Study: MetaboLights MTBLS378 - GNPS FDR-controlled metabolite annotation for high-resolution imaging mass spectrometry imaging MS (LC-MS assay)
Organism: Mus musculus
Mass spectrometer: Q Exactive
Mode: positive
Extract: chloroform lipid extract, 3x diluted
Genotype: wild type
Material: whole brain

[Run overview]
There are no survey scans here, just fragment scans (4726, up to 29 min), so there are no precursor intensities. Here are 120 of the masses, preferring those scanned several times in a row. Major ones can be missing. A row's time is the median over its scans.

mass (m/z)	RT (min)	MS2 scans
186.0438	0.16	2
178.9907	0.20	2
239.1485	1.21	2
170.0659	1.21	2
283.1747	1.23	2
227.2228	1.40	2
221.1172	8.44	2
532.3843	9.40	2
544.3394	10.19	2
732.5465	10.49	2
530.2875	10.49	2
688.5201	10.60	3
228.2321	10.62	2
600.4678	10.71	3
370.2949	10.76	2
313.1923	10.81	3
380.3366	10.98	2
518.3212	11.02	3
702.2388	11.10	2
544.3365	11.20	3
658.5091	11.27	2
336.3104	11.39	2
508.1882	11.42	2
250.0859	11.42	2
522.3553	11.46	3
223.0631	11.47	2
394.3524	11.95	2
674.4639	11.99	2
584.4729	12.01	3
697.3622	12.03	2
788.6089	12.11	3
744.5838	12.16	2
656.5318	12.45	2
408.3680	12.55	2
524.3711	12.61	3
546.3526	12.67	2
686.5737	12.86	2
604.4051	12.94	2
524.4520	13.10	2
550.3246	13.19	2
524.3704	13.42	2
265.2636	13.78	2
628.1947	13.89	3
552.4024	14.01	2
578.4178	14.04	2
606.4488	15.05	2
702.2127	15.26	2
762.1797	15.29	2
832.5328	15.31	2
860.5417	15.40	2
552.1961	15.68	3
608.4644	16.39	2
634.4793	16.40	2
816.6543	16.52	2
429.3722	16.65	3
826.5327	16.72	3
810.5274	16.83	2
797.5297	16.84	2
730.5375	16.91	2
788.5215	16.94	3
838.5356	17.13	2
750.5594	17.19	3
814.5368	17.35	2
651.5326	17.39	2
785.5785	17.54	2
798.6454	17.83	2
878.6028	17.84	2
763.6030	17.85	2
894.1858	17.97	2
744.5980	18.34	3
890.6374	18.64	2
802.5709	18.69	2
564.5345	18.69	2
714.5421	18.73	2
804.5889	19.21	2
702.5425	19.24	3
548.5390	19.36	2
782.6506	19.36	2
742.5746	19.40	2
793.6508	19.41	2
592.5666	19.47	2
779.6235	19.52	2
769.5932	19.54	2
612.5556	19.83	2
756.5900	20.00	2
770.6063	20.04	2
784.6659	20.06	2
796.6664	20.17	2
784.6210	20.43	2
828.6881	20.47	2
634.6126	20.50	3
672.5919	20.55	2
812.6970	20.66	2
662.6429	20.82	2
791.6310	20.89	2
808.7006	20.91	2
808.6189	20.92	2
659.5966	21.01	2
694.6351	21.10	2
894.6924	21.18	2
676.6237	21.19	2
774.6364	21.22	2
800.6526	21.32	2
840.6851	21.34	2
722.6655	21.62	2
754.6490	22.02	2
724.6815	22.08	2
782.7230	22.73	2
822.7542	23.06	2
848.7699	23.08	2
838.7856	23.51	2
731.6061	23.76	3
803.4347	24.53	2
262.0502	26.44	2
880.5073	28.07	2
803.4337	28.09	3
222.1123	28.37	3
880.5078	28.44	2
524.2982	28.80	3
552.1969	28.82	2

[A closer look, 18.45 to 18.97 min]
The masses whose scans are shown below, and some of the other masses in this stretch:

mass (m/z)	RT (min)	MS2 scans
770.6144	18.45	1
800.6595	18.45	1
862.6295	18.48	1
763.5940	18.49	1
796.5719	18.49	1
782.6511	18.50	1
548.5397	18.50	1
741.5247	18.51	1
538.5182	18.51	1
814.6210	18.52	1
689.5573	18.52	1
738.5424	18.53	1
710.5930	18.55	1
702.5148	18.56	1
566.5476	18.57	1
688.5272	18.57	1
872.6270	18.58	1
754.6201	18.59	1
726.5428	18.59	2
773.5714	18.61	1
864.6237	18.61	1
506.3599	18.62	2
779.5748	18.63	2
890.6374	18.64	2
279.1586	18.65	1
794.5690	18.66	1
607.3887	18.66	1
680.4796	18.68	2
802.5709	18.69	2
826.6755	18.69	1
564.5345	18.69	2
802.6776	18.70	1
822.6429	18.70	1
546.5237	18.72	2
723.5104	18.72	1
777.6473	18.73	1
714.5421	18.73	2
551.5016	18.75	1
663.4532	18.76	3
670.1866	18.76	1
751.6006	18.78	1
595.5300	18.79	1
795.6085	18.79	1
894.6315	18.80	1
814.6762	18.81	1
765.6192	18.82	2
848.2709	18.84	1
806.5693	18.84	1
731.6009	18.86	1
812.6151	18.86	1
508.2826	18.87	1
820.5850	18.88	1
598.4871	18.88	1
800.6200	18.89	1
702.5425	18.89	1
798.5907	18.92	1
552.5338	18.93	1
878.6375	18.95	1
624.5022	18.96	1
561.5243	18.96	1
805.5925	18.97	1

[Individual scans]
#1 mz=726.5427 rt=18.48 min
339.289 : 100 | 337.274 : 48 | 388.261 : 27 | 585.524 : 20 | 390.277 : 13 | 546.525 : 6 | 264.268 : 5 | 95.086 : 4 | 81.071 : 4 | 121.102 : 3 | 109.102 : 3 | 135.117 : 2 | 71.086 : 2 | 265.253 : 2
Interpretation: Likely formula C41H76NO7P ([M+H]+, ion C41H77NO7P+). Confidence 0.96. Likely class: Glycerophospholipids.
Peak formulas, by exact mass:
- 264.268 = C18H34N+
- 337.274 = C21H37O3+
- 339.289 = C21H39O3+
- 388.261 = C20H39NO4P+
- 390.277 = C20H41NO4P+
- 546.525 = C36H68NO2+
- 585.524 = C39H69O3+

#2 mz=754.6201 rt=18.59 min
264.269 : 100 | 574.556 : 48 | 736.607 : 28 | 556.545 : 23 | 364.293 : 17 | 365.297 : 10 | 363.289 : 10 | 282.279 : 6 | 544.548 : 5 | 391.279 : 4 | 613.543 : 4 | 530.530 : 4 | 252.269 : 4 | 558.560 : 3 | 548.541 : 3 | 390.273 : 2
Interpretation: Lipid: HexCer 18:1;O2/20:1 (C44H83NO8, [M+H]+).
Peak formulas, by exact mass:
- 264.269 = C18H34N+
- 282.279 = C18H36NO+
- 363.289 = C23H39O3+
- 544.548 = C37H70NO+
- 556.545 = C38H70NO+
- 574.556 = C38H72NO2+
- 736.607 = C44H82NO7+ (H2O lost)

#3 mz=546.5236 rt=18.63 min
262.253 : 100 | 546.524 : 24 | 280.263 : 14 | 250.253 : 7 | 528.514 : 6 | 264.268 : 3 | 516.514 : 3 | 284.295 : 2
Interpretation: The ion is C36H68NO2+. Confidence 1.00. Likely class: Fatty Acyls.
Peak formulas, by exact mass:
- 250.253 = C17H32N+
- 262.253 = C18H32N+
- 280.263 = C18H34NO+
- 528.514 = C36H66NO+ (H2O lost)
- 546.524 = precursor

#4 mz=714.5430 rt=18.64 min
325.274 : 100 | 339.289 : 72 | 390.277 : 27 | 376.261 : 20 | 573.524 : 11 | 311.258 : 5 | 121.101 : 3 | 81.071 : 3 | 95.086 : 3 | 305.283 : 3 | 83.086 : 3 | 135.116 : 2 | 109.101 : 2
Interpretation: Tentative composition C40H77NO7P+.
Peak formulas, by exact mass:
- 311.258 = C19H35O3+
- 325.274 = C20H37O3+
- 339.289 = C21H39O3+
- 376.261 = C19H39NO4P+
- 390.277 = C20H41NO4P+
- 573.524 = C38H69O3+

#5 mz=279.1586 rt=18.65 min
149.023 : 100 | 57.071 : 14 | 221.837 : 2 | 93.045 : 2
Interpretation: Likely formula C16H22O4 ([M+H]+, ion C16H23O4+). Confidence 0.95. Likely class: Benzene and substituted derivatives.
Peak formulas, by exact mass:
- 57.071 = C4H9+
- 149.023 = C8H5O3+

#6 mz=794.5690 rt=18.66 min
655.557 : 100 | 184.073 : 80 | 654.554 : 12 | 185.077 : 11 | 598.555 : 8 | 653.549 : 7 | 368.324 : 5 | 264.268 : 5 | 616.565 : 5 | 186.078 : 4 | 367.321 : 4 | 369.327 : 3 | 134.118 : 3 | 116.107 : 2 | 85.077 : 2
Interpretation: The ion is C45H81NO8P+. Confidence 0.95. Likely class: Glycerophospholipids.
Peak formulas, by exact mass:
- 264.268 = C18H34N+
- 598.555 = C40H72NO2+
- 616.565 = C40H74NO3+

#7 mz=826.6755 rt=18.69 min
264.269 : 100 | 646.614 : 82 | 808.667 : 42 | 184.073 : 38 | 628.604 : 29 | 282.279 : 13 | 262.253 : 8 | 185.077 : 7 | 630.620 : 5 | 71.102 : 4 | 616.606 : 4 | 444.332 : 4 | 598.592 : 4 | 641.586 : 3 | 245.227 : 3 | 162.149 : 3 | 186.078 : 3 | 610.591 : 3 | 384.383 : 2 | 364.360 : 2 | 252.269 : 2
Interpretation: Losses from the precursor: H2O to 808.667, C6H12O6 to 646.614. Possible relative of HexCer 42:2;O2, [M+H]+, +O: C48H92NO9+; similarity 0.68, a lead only.

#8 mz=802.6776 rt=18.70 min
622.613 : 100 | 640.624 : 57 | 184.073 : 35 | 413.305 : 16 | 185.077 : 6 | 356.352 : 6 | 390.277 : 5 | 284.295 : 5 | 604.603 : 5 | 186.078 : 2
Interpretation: Losses from the precursor: C6H10O5 to 640.624, C6H12O6 to 622.613.

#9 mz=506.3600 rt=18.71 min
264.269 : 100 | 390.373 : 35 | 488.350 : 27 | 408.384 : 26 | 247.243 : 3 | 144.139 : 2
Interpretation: Probably CerP 26:1;O2, C26H52NO6P, as [M+H]+. Confidence 0.79.
Peak formulas, by exact mass:
- 264.269 = C18H34N+
- 408.384 = C26H50NO2+ (H3PO4 lost)
- 488.350 = C26H51NO5P+ (H2O lost)

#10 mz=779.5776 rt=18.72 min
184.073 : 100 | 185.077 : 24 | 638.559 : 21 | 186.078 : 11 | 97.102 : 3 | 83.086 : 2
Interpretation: The ion is C45H81NO7P+. Confidence 0.92. Likely class: Glycerophospholipids. What was isolated is the M+1 isotope of that ion.

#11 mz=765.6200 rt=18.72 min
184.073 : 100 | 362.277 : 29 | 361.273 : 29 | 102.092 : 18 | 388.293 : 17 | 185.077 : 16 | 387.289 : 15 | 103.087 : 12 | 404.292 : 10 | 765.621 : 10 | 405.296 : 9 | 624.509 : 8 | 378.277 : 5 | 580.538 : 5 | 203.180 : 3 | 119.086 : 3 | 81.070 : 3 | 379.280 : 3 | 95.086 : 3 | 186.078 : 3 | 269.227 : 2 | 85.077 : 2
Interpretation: Low-mass fragments fit 103.087 C4H11N2O+, 102.092 C5H12NO+.

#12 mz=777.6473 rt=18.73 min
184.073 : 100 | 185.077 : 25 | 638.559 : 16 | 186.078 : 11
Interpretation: A weak lead: PC O-35:1, C43H86NO7P, [M+NH4]+. Confidence 0.70.

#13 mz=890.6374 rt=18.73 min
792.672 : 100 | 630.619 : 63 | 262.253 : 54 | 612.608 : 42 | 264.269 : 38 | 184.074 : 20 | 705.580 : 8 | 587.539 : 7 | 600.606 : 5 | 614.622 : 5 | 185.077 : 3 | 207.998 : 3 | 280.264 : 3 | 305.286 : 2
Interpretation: Likely formula C48H91NO11S ([M+H]+, ion C48H92NO11S+). Confidence 0.95. Likely class: Sphingolipids.
Peak formulas, by exact mass:
- 262.253 = C18H32N+
- 264.269 = C18H34N+
- 587.539 = C39H71O3+
- 600.606 = C41H78NO+
- 612.608 = C42H78NO+
- 614.622 = C42H80NO+
- 630.619 = C42H80NO2+
- 705.580 = C47H77O4+
- 792.672 = C48H90NO7+ (H2O4S lost)

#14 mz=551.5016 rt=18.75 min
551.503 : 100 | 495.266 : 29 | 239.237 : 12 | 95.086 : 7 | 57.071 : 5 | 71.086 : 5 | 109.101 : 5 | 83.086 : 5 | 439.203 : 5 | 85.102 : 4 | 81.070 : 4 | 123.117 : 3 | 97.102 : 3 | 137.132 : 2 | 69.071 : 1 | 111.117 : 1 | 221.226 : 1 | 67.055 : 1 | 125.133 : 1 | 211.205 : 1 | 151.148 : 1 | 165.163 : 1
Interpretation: Tentative composition C35H67O4+. A better scan would help confirm this. Confidence 0.68.
Peak formulas, by exact mass:
- 57.071 = C4H9+
- 67.055 = C5H7+
- 69.071 = C5H9+
- 71.086 = C5H11+
- 81.070 = C6H9+
- 83.086 = C6H11+
- 85.102 = C6H13+
- 95.086 = C7H11+
- 97.102 = C7H13+
- 109.101 = C8H13+
- 111.117 = C8H15+
- 123.117 = C9H15+
- 125.133 = C9H17+
- 137.132 = C10H17+
- 221.226 = C16H29+
- 239.237 = C16H31O+
- 551.503 = precursor

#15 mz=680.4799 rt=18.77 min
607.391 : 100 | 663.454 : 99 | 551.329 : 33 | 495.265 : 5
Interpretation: Likely Tris(2,4-di-tert-butylphenyl)phosphate, CC(C)(C)c1ccc(OP(=O)(Oc2ccc(C(C)(C)C)cc2C(C)(C)C)Oc2ccc(C(C)(C)C)cc2C(C)(C)C)c(C(C)(C)C)c1 or a close isomer (C42H63O4P, [M+NH4]+). Confidence 0.77. Likely class: Organic phosphoric acids and derivatives.
Structure candidates for C42H63O4P [M+NH4]+, most likely first:
- Tris(2,4-di-tert-butylphenyl)phosphate, CC(C)(C)c1ccc(OP(=O)(Oc2ccc(C(C)(C)C)cc2C(C)(C)C)Oc2ccc(C(C)(C)C)cc2C(C)(C)C)c(C(C)(C)C)c1: 40%
- tris(3,5-ditert-butylphenyl) phosphate, CC(C)(C)c1cc(OP(=O)(Oc2cc(C(C)(C)C)cc(C(C)(C)C)c2)Oc2cc(C(C)(C)C)cc(C(C)(C)C)c2)cc(C(C)(C)C)c1: 4%
- other: 56%
Peak formulas, by exact mass:
- 495.265 = C30H40O4P+
- 551.329 = C34H48O4P+
- 607.391 = C38H56O4P+ (C4H11N lost)
- 663.454 = C42H64O4P+ (NH3 lost)

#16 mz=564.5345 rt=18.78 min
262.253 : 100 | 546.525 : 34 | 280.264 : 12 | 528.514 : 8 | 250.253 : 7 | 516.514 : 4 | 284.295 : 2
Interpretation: A weak lead: Cer 36:2;O2, C36H69NO3, [M+H]+. Confidence 0.65.
Peak formulas, by exact mass:
- 250.253 = C17H32N+
- 262.253 = C18H32N+
- 280.264 = C18H34NO+
- 516.514 = C35H66NO+ (CH4O2 lost)
- 528.514 = C36H66NO+ (2 H2O lost)
- 546.525 = C36H68NO2+ (H2O lost)

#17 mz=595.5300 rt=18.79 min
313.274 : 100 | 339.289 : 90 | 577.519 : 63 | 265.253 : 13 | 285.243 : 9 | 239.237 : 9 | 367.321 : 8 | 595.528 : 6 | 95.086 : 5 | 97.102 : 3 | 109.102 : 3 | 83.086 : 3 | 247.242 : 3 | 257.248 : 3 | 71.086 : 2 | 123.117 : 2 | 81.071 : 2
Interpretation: Tentative composition C37H71O5+.
Peak formulas, by exact mass:
- 95.086 = C7H11+
- 239.237 = C16H31O+
- 265.253 = C18H33O+
- 285.243 = C17H33O3+
- 313.274 = C19H37O3+
- 339.289 = C21H39O3+
- 367.321 = C23H43O3+
- 577.519 = C37H69O4+ (H2O lost)
- 595.528 = precursor

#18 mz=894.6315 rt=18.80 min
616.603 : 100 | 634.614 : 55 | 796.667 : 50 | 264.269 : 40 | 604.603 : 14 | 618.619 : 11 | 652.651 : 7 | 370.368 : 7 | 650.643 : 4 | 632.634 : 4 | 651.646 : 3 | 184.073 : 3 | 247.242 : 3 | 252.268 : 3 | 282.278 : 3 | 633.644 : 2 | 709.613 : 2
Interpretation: Likely formula C47H91NO12S ([M+H]+, ion C47H92NO12S+). Confidence 0.94. Likely class: Sphingolipids.
Peak formulas, by exact mass:
- 264.269 = C18H34N+
- 370.368 = C23H48NO2+
- 604.603 = C40H78NO2+
- 616.603 = C41H78NO2+
- 618.619 = C41H80NO2+
- 632.634 = C42H82NO2+
- 634.614 = C41H80NO3+
- 650.643 = C42H84NO3+
- 796.667 = C47H90NO8+ (H2O4S lost)

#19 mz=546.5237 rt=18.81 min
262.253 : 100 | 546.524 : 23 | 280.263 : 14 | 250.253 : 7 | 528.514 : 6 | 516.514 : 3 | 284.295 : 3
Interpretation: Comes out with scan 16, and the two masses fit one molecule, C36H69NO3, as [M+H]+ there and [M+H-H2O]+ here. The ion is then C36H68NO2+.
Peak formulas, by exact mass:
- 250.253 = C17H32N+
- 262.253 = C18H32N+
- 280.263 = C18H34NO+
- 528.514 = C36H66NO+ (H2O lost)
- 546.524 = precursor

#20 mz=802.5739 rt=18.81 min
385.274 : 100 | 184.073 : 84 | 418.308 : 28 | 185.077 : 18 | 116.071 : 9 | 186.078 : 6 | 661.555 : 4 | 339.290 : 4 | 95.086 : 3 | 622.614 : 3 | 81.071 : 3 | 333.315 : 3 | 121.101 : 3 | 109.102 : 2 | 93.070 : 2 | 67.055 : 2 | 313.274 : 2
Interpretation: Tentative composition C47H81NO7P+. Confidence 0.82. Likely class: Glycerophospholipids.
Peak formulas, by exact mass:
- 116.071 = C5H10NO2+
- 385.274 = C25H37O3+
- 418.308 = C22H45NO4P+
- 661.555 = C45H73O3+

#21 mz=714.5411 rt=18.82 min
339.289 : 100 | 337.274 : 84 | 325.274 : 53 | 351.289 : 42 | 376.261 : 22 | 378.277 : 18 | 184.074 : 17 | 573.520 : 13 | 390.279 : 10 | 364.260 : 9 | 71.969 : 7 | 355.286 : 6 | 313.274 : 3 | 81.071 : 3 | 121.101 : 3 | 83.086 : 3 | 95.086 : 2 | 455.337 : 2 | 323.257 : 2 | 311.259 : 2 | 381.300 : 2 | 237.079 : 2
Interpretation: The ion is C40H77NO7P+. Confidence 0.99. Likely class: Glycerophospholipids.
Peak formulas, by exact mass:
- 325.274 = C20H37O3+
- 337.274 = C21H37O3+
- 339.289 = C21H39O3+
- 351.289 = C22H39O3+
- 364.260 = C18H39NO4P+
- 376.261 = C19H39NO4P+
- 378.277 = C19H41NO4P+

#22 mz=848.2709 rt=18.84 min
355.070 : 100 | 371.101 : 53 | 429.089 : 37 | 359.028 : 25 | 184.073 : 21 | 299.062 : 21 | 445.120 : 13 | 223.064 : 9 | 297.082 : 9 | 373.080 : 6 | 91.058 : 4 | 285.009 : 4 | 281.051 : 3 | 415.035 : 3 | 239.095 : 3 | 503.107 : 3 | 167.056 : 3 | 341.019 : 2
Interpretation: Likely siloxane background ion. Confidence 0.95.

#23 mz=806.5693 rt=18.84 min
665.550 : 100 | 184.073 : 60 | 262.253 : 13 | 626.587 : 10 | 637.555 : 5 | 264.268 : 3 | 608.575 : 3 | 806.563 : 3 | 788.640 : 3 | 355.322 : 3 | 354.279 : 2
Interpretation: The ion is C46H81NO8P+. Confidence 0.99. Likely class: Glycerophospholipids.
Peak formulas, by exact mass:
- 262.253 = C18H32N+
- 626.587 = C42H76NO2+
- 665.550 = C44H73O4+
- 806.563 = precursor

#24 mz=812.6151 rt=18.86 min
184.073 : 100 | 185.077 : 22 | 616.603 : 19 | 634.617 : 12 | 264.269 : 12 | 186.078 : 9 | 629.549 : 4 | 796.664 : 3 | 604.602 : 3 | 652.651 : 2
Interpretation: Fragments are those of a phosphatidylcholine. Mass fits PC 38:3, C46H86NO8P, as [M+H]+.
Peak formulas, by exact mass:
- 264.269 = C18H34N+
- 616.603 = C41H78NO2+

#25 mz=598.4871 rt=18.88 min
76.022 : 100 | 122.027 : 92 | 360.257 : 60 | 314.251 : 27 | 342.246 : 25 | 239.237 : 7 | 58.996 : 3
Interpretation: Likely formula C35H67NO4S ([M+H]+, ion C35H68NO4S+). Confidence 0.96. Likely class: Carboxylic acids and derivatives.
Structure candidates for C35H67NO4S [M+H]+, most likely first:
- 2-[di(hexadecanoyl)amino]-3-sulfanylpropanoic acid, CCCCCCCCCCCCCCCC(=O)N(C(=O)CCCCCCCCCCCCCCC)C(CS)C(=O)O: 21%
- 2-(hexadecanoylamino)-3-hexadecanoylsulfanylpropanoic acid, CCCCCCCCCCCCCCCC(=O)NC(CSC(=O)CCCCCCCCCCCCCCC)C(=O)O: 9%
- other: 70%
Peak formulas, by exact mass:
- 76.022 = C2H6NS+
- 122.027 = C3H8NO2S+
- 239.237 = C16H31O+
- 314.251 = C18H36NOS+
- 342.246 = C19H36NO2S+
- 360.257 = C19H38NO3S+

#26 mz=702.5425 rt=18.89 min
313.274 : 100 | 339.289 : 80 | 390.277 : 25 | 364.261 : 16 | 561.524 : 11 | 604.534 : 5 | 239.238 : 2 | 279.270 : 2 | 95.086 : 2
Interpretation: Likely formula C39H76NO7P ([M+H]+, ion C39H77NO7P+). Confidence 0.96. Likely class: Glycerophospholipids.
Peak formulas, by exact mass:
- 313.274 = C19H37O3+
- 339.289 = C21H39O3+
- 364.261 = C18H39NO4P+
- 390.277 = C20H41NO4P+
- 561.524 = C37H69O3+

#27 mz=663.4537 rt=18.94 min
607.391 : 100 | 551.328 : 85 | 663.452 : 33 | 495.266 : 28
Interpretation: Likely Tris(2,4-di-tert-butylphenyl)phosphate, CC(C)(C)c1ccc(OP(=O)(Oc2ccc(C(C)(C)C)cc2C(C)(C)C)Oc2ccc(C(C)(C)C)cc2C(C)(C)C)c(C(C)(C)C)c1 (C42H63O4P, [M+H]+). Confidence 0.78. Likely class: Organic phosphoric acids and derivatives.
Structure candidates for C42H63O4P [M+H]+, most likely first:
- Tris(2,4-di-tert-butylphenyl)phosphate, CC(C)(C)c1ccc(OP(=O)(Oc2ccc(C(C)(C)C)cc2C(C)(C)C)Oc2ccc(C(C)(C)C)cc2C(C)(C)C)c(C(C)(C)C)c1: 78%
- other: 22%
Peak formulas, by exact mass:
- 495.266 = C30H40O4P+
- 551.328 = C34H48O4P+
- 607.391 = C38H56O4P+ (C4H8 lost)
- 663.452 = precursor

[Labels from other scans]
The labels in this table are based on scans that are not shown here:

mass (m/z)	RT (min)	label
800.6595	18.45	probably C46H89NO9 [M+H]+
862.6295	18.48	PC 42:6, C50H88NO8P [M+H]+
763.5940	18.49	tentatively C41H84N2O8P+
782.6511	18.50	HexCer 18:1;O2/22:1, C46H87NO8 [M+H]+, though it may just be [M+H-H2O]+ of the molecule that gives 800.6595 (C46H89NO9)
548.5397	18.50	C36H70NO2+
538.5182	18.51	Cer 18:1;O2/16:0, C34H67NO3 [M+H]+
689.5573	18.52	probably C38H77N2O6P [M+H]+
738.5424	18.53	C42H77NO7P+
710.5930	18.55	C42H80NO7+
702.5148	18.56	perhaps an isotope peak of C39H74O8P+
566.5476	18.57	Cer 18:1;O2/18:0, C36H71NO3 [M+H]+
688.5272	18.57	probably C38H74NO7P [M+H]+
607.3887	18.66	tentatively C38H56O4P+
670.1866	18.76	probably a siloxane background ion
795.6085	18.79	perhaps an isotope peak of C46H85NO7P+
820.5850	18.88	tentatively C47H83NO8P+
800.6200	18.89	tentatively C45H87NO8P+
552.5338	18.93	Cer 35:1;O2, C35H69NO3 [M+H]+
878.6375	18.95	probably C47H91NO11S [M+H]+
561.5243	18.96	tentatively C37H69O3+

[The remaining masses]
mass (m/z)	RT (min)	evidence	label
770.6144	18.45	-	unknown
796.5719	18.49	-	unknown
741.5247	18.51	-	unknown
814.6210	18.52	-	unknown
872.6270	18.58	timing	probably [M+H-H2O]+ of the molecule that gives 890.6374 (C48H91NO11S)
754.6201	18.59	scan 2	HexCer 18:1;O2/20:1, C44H83NO8 [M+H]+
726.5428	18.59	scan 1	probably C41H76NO7P [M+H]+
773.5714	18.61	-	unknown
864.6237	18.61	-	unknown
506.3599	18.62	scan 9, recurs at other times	likely CerP 26:1;O2, C26H52NO6P [M+H]+, often an added standard (perhaps background, or a peak's tail)
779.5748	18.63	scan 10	perhaps an isotope peak of C45H81NO7P+
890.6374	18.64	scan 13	probably C48H91NO11S [M+H]+
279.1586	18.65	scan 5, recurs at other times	probably C16H22O4 [M+H]+ (perhaps background, or a peak's tail)
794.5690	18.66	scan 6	C45H81NO8P+
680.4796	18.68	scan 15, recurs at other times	likely Tris(2,4-di-tert-butylphenyl)phosphate or an isomer, C42H63O4P [M+NH4]+, usually a lab contaminant (perhaps background, or a peak's tail)
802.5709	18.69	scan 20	tentatively C47H81NO7P+
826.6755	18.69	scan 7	unknown
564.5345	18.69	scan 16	tentatively Cer 36:2;O2, C36H69NO3 [M+H]+
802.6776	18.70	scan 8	unknown
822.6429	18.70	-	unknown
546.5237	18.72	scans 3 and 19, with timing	probably [M+H-H2O]+ of the molecule that gives 564.5345 (tentatively Cer 36:2;O2)
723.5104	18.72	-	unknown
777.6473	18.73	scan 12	tentatively PC O-35:1, C43H86NO7P [M+NH4]+
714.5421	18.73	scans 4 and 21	tentatively C40H77NO7P+
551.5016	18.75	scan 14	tentatively C35H67O4+
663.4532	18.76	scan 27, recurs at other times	likely Tris(2,4-di-tert-butylphenyl)phosphate, C42H63O4P [M+H]+, usually a lab contaminant (perhaps background, or a peak's tail)
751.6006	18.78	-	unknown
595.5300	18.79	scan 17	tentatively C37H71O5+
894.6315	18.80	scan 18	probably C47H91NO12S [M+H]+
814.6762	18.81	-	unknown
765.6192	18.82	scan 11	unknown
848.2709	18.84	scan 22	probably a siloxane background ion
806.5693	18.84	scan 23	C46H81NO8P+
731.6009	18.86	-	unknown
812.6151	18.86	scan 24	PC 38:3, C46H86NO8P [M+H]+
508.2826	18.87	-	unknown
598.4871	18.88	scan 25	probably C35H67NO4S [M+H]+
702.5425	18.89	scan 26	probably C39H76NO7P [M+H]+
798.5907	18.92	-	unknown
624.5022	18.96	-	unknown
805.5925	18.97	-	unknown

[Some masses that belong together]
- At 18.64 min, 2 masses probably come from one molecule, C48H91NO11S: 890.6374 [M+H]+ and 872.6270 [M+H-H2O]+.
- At 18.69 min, 2 masses probably come from one molecule, tentatively Cer 36:2;O2 (C36H69NO3): 564.5345 [M+H]+ and 546.5237 [M+H-H2O]+.